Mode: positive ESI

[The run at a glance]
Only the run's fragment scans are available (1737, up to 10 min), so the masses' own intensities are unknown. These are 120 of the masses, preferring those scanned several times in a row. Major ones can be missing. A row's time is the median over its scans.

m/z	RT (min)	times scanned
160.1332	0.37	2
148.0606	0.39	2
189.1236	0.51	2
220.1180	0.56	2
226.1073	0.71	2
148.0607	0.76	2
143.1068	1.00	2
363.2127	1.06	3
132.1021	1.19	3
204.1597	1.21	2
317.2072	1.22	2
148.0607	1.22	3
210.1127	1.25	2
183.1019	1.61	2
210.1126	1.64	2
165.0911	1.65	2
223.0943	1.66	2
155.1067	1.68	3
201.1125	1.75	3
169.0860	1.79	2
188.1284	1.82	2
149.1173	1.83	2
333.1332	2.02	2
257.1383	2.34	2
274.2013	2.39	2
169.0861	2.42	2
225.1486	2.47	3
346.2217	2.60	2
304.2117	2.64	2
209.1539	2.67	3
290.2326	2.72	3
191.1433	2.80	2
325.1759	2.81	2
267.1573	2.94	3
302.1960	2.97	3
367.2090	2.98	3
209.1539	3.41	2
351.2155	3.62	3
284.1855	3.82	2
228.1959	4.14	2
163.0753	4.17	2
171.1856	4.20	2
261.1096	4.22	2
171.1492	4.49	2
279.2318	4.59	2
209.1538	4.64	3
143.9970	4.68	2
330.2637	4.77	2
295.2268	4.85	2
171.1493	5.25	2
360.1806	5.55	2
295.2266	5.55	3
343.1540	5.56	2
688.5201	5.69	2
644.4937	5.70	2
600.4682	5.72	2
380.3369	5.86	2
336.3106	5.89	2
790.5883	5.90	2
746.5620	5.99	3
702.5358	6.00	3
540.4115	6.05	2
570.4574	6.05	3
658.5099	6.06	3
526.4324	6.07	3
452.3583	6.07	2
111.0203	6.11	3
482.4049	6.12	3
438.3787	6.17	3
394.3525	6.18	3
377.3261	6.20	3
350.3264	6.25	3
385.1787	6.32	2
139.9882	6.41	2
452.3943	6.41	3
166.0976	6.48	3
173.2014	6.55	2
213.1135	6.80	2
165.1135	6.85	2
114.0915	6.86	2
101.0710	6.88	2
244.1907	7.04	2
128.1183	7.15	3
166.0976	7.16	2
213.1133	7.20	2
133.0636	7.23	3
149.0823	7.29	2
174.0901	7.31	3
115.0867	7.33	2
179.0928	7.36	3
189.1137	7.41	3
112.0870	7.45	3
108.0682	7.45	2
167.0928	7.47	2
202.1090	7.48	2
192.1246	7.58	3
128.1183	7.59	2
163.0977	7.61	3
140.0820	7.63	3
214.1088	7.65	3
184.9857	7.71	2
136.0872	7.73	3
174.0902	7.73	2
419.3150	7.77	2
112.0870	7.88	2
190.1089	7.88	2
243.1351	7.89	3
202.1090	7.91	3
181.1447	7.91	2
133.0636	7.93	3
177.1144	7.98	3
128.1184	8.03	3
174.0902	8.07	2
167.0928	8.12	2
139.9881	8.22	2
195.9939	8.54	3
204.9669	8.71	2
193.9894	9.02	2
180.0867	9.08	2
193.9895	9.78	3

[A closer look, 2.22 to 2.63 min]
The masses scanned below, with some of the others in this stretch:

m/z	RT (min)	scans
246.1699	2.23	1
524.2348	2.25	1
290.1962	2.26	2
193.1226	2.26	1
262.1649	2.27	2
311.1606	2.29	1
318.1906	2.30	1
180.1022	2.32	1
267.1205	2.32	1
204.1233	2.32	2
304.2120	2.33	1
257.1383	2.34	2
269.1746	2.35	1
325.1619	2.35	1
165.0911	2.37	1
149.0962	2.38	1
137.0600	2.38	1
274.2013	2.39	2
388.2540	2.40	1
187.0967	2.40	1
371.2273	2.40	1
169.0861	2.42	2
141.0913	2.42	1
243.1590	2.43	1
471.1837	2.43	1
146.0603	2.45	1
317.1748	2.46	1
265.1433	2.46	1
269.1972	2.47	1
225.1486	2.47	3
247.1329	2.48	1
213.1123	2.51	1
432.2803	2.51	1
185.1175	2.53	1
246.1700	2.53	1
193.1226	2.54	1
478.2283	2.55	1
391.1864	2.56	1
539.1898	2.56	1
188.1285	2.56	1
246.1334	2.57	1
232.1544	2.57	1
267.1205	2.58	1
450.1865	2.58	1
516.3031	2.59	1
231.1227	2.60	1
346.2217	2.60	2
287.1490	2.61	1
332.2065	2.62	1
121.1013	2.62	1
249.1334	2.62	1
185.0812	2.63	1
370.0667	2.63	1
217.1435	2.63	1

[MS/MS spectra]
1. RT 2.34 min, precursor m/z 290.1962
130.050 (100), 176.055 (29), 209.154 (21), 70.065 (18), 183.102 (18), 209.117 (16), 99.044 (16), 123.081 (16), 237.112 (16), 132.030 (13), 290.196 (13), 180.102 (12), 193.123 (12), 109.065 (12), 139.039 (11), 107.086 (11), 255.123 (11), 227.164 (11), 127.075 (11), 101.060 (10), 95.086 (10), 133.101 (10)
Tentative composition C14H28NO5+. A better scan would help confirm this.
Fragment ions:
- 70.065 C4H8N+
- 95.086 C7H11+
- 99.044 C5H7O2+
- 101.060 C5H9O2+
- 107.086 C8H11+
- 109.065 C7H9O+
- 123.081 C8H11O+
- 127.075 C7H11O2+
- 130.050 C5H8NO3+
- 132.030 C4H6NO4+
- 133.101 C10H13+
- 139.039 C7H7O3+
- 176.055 C6H10NO5+
- 193.123 C12H17O2+
- 209.117 C12H17O3+
- 209.154 C13H21O2+
- 227.164 C13H23O3+
- 290.196 C14H28NO5+ (precursor)

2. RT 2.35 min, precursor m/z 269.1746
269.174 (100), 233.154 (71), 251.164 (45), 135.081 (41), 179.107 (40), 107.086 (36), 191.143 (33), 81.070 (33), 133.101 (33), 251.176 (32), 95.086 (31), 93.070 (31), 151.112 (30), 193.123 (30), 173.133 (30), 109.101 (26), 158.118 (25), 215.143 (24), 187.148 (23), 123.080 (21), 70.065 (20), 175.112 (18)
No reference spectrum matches. Formula: undetermined. Neutral losses: H2O to 251.164, 2 H2O to 233.154, 3 H2O to 215.143. Low-mass fragments fit 151.112 C10H15O+, 135.081 C9H11O+, 133.101 C10H13+, 123.080 C8H11O+, 109.101 C8H13+, 107.086 C8H11+, 95.086 C7H11+, 93.070 C7H9+, 81.070 C6H9+, 70.065 C4H8N+. Possible markers: 70.065 (proline immonium).

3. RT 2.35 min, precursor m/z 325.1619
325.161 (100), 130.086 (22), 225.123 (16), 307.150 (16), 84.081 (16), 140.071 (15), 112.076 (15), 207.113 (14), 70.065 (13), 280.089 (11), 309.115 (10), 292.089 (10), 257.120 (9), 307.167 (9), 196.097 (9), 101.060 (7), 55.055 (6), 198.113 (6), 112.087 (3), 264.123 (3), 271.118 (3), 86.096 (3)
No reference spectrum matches. Candidate ion formulas, none certain: C13H21N6O4+, score 0.76. Top candidate: [M+H]+ of C13H20N6O4. If C13H21N6O4+: peaks explained: 307.150 C13H19N6O3+, 225.123 C11H17N2O3+, 207.113 C11H15N2O2+, 198.113 C10H16NO3+, 196.097 C10H14NO3+, 140.071 C7H10NO2+, 130.086 C6H12NO2+, 112.087 C5H10N3+, 112.076 C6H10NO+, 101.060 C5H9O2+, 86.096 C5H12N+, 84.081 C5H10N+, 70.065 C4H8N+, 55.055 C4H7+. Neutral losses: H2O to 307.150.

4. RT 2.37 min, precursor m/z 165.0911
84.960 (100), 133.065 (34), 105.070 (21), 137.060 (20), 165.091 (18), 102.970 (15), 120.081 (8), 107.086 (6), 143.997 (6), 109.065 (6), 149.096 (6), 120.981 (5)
The ion is C10H13O2+. Some main peaks are unassigned, so the spectrum may be mixed.

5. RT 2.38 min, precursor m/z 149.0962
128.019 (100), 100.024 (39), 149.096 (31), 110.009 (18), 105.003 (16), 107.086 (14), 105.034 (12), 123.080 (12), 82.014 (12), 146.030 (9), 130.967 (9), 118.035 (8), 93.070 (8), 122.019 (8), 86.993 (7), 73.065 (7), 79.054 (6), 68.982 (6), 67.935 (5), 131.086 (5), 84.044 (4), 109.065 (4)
Tentative composition C10H13O+. Some main peaks are unassigned, so the spectrum may be mixed.

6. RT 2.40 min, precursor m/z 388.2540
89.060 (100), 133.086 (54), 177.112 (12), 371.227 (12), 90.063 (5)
[M+NH4]+ of C16H34O9, probably Octaethylene glycol, OCCOCCOCCOCCOCCOCCOCCOCCO. Class: Organooxygen compounds.
Possible structures for C16H34O9 [M+NH4]+ (probability):
- Octaethylene glycol, OCCOCCOCCOCCOCCOCCOCCOCCO: 89%
- something else: 11%
Fragment ions:
- 89.060 C4H9O2+ (*CCOCCO)
- 133.086 C6H13O3+ (*CCOCCOCCO)
- 177.112 C8H17O4+ (*CCOCCOCCOCCO)
- 371.227 C16H35O9+

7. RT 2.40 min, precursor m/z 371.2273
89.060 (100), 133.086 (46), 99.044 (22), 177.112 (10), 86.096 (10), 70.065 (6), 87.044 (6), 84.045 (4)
Comes out with scan 6, and together they fit one molecule, C16H34O9, as [M+NH4]+ there and [M+H]+ here. [M+H]+ of C16H34O9, probably Octaethylene glycol, OCCOCCOCCOCCOCCOCCOCCOCCO. Class: Organooxygen compounds.
Possible structures for C16H34O9 [M+H]+ (probability):
- Octaethylene glycol, OCCOCCOCCOCCOCCOCCOCCOCCO: 88%
- something else: 12%
Fragment ions:
- 87.044 C4H7O2+
- 89.060 C4H9O2+ (*CCOCCO)
- 99.044 C5H7O2+
- 133.086 C6H13O3+ (*CCOCCOCCO)
- 177.112 C8H17O4+ (*CCOCCOCCOCCO)

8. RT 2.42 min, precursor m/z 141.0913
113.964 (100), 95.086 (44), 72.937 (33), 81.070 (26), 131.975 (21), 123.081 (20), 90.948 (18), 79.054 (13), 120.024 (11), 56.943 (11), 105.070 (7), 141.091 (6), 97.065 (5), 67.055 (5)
The ion is C8H13O2+. A better scan would help confirm this. Some main peaks are unassigned, so the spectrum may be mixed.

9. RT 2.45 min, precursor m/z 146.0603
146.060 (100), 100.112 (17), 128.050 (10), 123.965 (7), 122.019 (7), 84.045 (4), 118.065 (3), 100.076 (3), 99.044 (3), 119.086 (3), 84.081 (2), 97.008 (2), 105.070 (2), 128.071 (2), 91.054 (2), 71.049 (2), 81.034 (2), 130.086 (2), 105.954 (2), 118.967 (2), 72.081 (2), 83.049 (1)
Tentative composition C9H8NO+.

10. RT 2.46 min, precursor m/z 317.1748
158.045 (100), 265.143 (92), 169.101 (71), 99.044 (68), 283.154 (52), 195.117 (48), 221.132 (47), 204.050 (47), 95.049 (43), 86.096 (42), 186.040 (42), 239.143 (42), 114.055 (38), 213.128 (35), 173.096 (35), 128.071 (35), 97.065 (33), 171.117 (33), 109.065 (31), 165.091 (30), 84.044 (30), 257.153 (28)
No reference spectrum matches. Formula: undetermined. Neutral losses: C2H4O2 to 257.153, C6H10O4 to 171.117. Low-mass fragments fit 171.117 C13H15+, 169.101 C13H13+, 128.071 C6H10NO2+, 114.055 C5H8NO2+, 109.065 C7H9O+, 99.044 C5H7O2+, 97.065 C6H9O+, 95.049 C6H7O+, 86.096 C5H12N+, 84.044 C4H6NO+. Possible markers: 86.096 (leucine or isoleucine immonium), 84.044 (glutamate or glutamine fragment).

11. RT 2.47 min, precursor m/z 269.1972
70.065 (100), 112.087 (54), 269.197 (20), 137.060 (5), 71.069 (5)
Tentative composition C13H25N4O2+.
Fragment ions:
- 70.065 C4H8N+
- 112.087 C5H10N3+
- 137.060 C8H9O2+
- 269.197 C13H25N4O2+ (precursor)

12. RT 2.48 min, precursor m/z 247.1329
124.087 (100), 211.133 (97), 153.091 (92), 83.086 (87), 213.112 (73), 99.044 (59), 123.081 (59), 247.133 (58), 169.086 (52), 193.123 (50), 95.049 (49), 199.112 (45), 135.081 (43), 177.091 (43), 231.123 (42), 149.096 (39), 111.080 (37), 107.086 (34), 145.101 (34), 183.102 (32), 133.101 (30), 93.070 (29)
The ion is C15H19O3+.
Fragment ions:
- 83.086 C6H11+
- 93.070 C7H9+
- 95.049 C6H7O+
- 99.044 C5H7O2+
- 107.086 C8H11+
- 111.080 C7H11O+
- 123.081 C8H11O+
- 133.101 C10H13+
- 135.081 C9H11O+
- 145.101 C11H13+
- 149.096 C10H13O+
- 153.091 C9H13O2+
- 169.086 C9H13O3+
- 177.091 C11H13O2+
- 183.102 C10H15O3+
- 193.123 C12H17O2+
- 199.112 C14H15O+
- 247.133 C15H19O3+ (precursor)

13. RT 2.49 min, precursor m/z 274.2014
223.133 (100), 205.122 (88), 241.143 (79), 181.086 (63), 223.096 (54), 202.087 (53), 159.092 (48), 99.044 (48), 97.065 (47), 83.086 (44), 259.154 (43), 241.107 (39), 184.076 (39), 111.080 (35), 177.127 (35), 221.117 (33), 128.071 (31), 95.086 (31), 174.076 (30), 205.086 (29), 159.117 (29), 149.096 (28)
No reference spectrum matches. Formula: undetermined. Low-mass fragments fit 174.076 C7H12NO4+, 159.092 C10H11N2+, 128.071 C6H10NO2+, 111.080 C7H11O+, 99.044 C5H7O2+, 97.065 C6H9O+, 95.086 C7H11+, 83.086 C6H11+. Possible markers: 159.092 (tryptophan immonium).

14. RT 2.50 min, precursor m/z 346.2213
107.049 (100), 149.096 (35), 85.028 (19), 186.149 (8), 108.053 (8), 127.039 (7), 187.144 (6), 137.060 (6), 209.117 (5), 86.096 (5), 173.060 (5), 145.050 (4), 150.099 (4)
Tentative composition C17H32NO6+. A better scan would help confirm this.
Fragment ions:
- 85.028 C4H5O2+
- 86.096 C5H12N+
- 107.049 C7H7O+
- 127.039 C6H7O3+
- 137.060 C8H9O2+
- 145.050 C6H9O4+
- 149.096 C10H13O+
- 173.060 C11H9O2+
- 186.149 C10H20NO2+

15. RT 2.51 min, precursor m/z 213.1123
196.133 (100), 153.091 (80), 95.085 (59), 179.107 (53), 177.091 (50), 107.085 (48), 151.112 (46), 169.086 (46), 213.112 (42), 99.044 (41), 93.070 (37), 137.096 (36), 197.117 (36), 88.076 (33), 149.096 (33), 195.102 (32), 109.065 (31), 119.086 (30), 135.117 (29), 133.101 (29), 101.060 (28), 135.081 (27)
Ion C11H17O4+, likely [M+H]+ of C11H16O4; structure open.
Fragment ions:
- 93.070 C7H9+
- 95.085 C7H11+
- 99.044 C5H7O2+
- 101.060 C5H9O2+
- 107.085 C8H11+
- 109.065 C7H9O+
- 119.086 C9H11+
- 133.101 C10H13+
- 135.081 C9H11O+
- 135.117 C10H15+
- 137.096 C9H13O+
- 149.096 C10H13O+
- 151.112 C10H15O+
- 153.091 C9H13O2+
- 169.086 C9H13O3+
- 177.091 C11H13O2+
- 195.102 C11H15O3+
- 213.112 C11H17O4+ (precursor)

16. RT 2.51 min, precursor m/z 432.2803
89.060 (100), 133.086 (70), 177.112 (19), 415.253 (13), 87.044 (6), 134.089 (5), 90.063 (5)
[M+NH4]+ of C18H38O10, probably Nonaethylene glycol, OCCOCCOCCOCCOCCOCCOCCOCCOCCO. Class: Organooxygen compounds.
Possible structures for C18H38O10 [M+NH4]+ (probability):
- Nonaethylene glycol, OCCOCCOCCOCCOCCOCCOCCOCCOCCO: 88%
- something else: 12%
Fragment ions:
- 87.044 C4H7O2+
- 89.060 C4H9O2+ (*CCOCCO)
- 133.086 C6H13O3+ (*CCOCCOCCO)
- 177.112 C8H17O4+ (*CCOCCOCCOCCO)
- 415.253 C18H39O10+

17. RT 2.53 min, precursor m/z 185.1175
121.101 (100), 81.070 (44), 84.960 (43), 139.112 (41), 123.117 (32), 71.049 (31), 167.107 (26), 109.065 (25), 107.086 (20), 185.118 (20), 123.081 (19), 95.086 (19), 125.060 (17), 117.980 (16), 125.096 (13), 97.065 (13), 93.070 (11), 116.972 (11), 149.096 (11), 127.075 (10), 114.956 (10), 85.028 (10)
Ion C10H17O3+, likely [M+H]+ of C10H16O3; structure open.
Fragment ions:
- 71.049 C4H7O+
- 81.070 C6H9+
- 85.028 C4H5O2+
- 93.070 C7H9+
- 95.086 C7H11+
- 97.065 C6H9O+
- 107.086 C8H11+
- 109.065 C7H9O+
- 121.101 C9H13+
- 123.081 C8H11O+
- 123.117 C9H15+
- 125.060 C7H9O2+
- 125.096 C8H13O+
- 127.075 C7H11O2+
- 139.112 C9H15O+
- 149.096 C10H13O+
- 167.107 C10H15O2+
- 185.118 C10H17O3+ (precursor)

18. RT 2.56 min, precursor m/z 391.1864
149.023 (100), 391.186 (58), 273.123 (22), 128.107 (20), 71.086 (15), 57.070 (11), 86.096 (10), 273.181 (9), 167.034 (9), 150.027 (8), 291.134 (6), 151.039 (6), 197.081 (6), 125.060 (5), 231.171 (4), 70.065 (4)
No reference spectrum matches. Candidate ion formulas, none certain: C20H27N2O6+, score 0.72. If C20H27N2O6+: fragment formulas: 291.134 C15H19N2O4+, 273.123 C15H17N2O3+, 197.081 C10H13O4+, 167.034 C8H7O4+, 151.039 C8H7O3+, 149.023 C8H5O3+, 128.107 C7H14NO+, 125.060 C7H9O2+, 86.096 C5H12N+, 71.086 C5H11+, 70.065 C4H8N+, 57.070 C4H9+.

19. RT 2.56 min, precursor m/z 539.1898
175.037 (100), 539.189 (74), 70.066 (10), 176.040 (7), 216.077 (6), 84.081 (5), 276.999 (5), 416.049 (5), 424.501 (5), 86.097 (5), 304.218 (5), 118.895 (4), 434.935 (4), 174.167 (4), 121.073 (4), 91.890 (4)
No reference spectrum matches. Formula: undetermined. Low-mass fragments fit 84.081 C5H10N+, 70.066 C4H8N+.

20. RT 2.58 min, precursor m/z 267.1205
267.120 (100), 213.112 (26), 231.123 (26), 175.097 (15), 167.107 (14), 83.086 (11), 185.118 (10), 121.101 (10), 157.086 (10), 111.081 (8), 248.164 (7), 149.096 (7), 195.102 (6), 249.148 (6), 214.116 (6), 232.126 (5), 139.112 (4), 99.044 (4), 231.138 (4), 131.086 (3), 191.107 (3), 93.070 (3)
Ion C12H20NaO5+, likely [M+Na]+ of C12H20O5; structure open.
Fragment ions:
- 83.086 C6H11+
- 93.070 C7H9+
- 99.044 C5H7O2+
- 111.081 C7H11O+
- 121.101 C9H13+
- 131.086 C10H11+
- 139.112 C9H15O+
- 149.096 C10H13O+
- 157.086 C8H13O3+
- 167.107 C10H15O2+
- 175.097 C8H15O4+
- 185.118 C10H17O3+
- 191.107 C12H15O2+
- 195.102 C11H15O3+
- 213.112 C11H17O4+
- 231.123 C11H19O5+
- 267.120 C12H20NaO5+ (precursor)

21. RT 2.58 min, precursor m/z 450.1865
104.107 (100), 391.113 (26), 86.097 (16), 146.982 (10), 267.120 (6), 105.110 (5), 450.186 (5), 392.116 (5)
A weak lead: LPC 9:1;O2, C17H34NO9P, [M+Na]+.
Fragment ions:
- 86.097 C5H12N+
- 104.107 C5H14NO+
- 146.982 C2H5NaO4P+
- 267.120 C12H20NaO5+
- 391.113 C14H25NaO9P+
- 450.186 C17H34NNaO9P+ (precursor)

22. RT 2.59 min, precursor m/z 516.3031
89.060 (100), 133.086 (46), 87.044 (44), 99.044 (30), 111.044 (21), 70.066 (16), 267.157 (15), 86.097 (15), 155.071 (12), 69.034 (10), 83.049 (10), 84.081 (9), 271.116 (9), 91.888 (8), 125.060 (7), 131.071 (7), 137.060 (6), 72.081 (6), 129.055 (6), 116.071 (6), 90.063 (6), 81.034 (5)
Tentative composition C22H46NO12+.
Possible structures for C22H42O12 [M+NH4]+ (probability):
- OCCOCCOCCOCCOC1COC2C(OCCOCCOCCOCCO)COC12: 46%
- O=C(CCCCC(=O)OCCOCCOCCOCCO)OCCOCCOCCOCCO: 5%
- something else: 49%
Fragment ions:
- 69.034 C4H5O+
- 81.034 C5H5O+
- 83.049 C5H7O+
- 87.044 C4H7O2+
- 89.060 C4H9O2+
- 99.044 C5H7O2+
- 111.044 C6H7O2+
- 125.060 C7H9O2+
- 129.055 C6H9O3+
- 131.071 C6H11O3+
- 133.086 C6H13O3+
- 137.060 C8H9O2+
- 155.071 C8H11O3+

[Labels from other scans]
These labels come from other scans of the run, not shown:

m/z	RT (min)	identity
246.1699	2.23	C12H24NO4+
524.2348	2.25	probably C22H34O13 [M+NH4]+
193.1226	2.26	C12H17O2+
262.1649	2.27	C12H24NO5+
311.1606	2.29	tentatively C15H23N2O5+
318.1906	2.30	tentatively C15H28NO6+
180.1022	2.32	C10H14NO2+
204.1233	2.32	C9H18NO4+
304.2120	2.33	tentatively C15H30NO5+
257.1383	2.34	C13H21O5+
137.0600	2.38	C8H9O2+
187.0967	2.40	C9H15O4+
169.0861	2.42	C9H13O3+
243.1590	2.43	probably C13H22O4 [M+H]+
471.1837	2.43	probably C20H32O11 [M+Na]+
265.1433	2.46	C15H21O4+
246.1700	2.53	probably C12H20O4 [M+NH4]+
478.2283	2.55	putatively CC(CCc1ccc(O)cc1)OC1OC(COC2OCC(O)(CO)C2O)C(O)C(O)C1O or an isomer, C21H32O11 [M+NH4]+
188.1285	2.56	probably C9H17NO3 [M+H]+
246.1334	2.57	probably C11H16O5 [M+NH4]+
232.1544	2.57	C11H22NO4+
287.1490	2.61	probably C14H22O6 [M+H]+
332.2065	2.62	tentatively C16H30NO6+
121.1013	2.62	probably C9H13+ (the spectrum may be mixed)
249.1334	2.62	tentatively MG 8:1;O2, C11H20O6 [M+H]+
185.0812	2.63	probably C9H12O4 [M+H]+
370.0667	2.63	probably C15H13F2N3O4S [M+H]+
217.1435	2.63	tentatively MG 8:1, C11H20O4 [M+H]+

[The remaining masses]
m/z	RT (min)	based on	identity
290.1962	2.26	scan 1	tentatively C14H28NO5+
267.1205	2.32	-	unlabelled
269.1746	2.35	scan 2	unlabelled
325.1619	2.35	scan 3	unlabelled
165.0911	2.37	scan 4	probably C10H13O2+ (the spectrum may be mixed)
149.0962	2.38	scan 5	tentatively C10H13O+ (the spectrum may be mixed)
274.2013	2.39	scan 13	unlabelled
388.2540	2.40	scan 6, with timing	probably [M+NH4]+ of the molecule that gives 371.2273 (likely Octaethylene glycol), usually a lab contaminant
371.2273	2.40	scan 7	likely Octaethylene glycol, C16H34O9 [M+H]+, usually a lab contaminant
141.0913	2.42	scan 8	probably C8H13O2+ (the spectrum may be mixed)
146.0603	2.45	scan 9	tentatively C9H8NO+
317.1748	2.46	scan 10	unlabelled
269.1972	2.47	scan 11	tentatively C13H25N4O2+
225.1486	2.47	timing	probably [M+H-H2O]+ of the molecule that gives 243.1590 (C13H22O4)
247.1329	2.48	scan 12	C15H19O3+
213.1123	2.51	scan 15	probably C11H16O4 [M+H]+
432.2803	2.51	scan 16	likely Nonaethylene glycol, C18H38O10 [M+NH4]+, usually a lab contaminant
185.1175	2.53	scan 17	probably C10H16O3 [M+H]+
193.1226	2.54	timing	probably [M+H-2H2O]+ of the molecule that gives 246.1700 (C12H20O4)
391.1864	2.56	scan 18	unlabelled
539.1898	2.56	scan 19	unlabelled
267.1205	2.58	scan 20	probably C12H20O5 [M+Na]+
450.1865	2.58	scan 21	tentatively LPC 9:1;O2, C17H34NO9P [M+Na]+
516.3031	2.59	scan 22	tentatively C22H46NO12+
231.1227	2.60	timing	probably [M+H-H2O]+ of the molecule that gives 249.1334 (tentatively MG 8:1;O2)
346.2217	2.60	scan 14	tentatively C17H32NO6+

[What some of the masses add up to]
- At 2.40 min, 2 masses probably come from one molecule, likely Octaethylene glycol (C16H34O9), usually a lab contaminant: 371.2273 [M+H]+ and 388.2540 [M+NH4]+.
- At 2.43 min, 2 masses probably come from one molecule, C13H22O4: 243.1590 [M+H]+ and 225.1486 [M+H-H2O]+.
- At 2.53 min, 2 masses probably come from one molecule, C12H20O4: 246.1700 [M+NH4]+ and 193.1226 [M+H-2H2O]+.
- At 2.62 min, 2 masses probably come from one molecule, tentatively MG 8:1;O2 (C11H20O6): 249.1334 [M+H]+ and 231.1227 [M+H-H2O]+.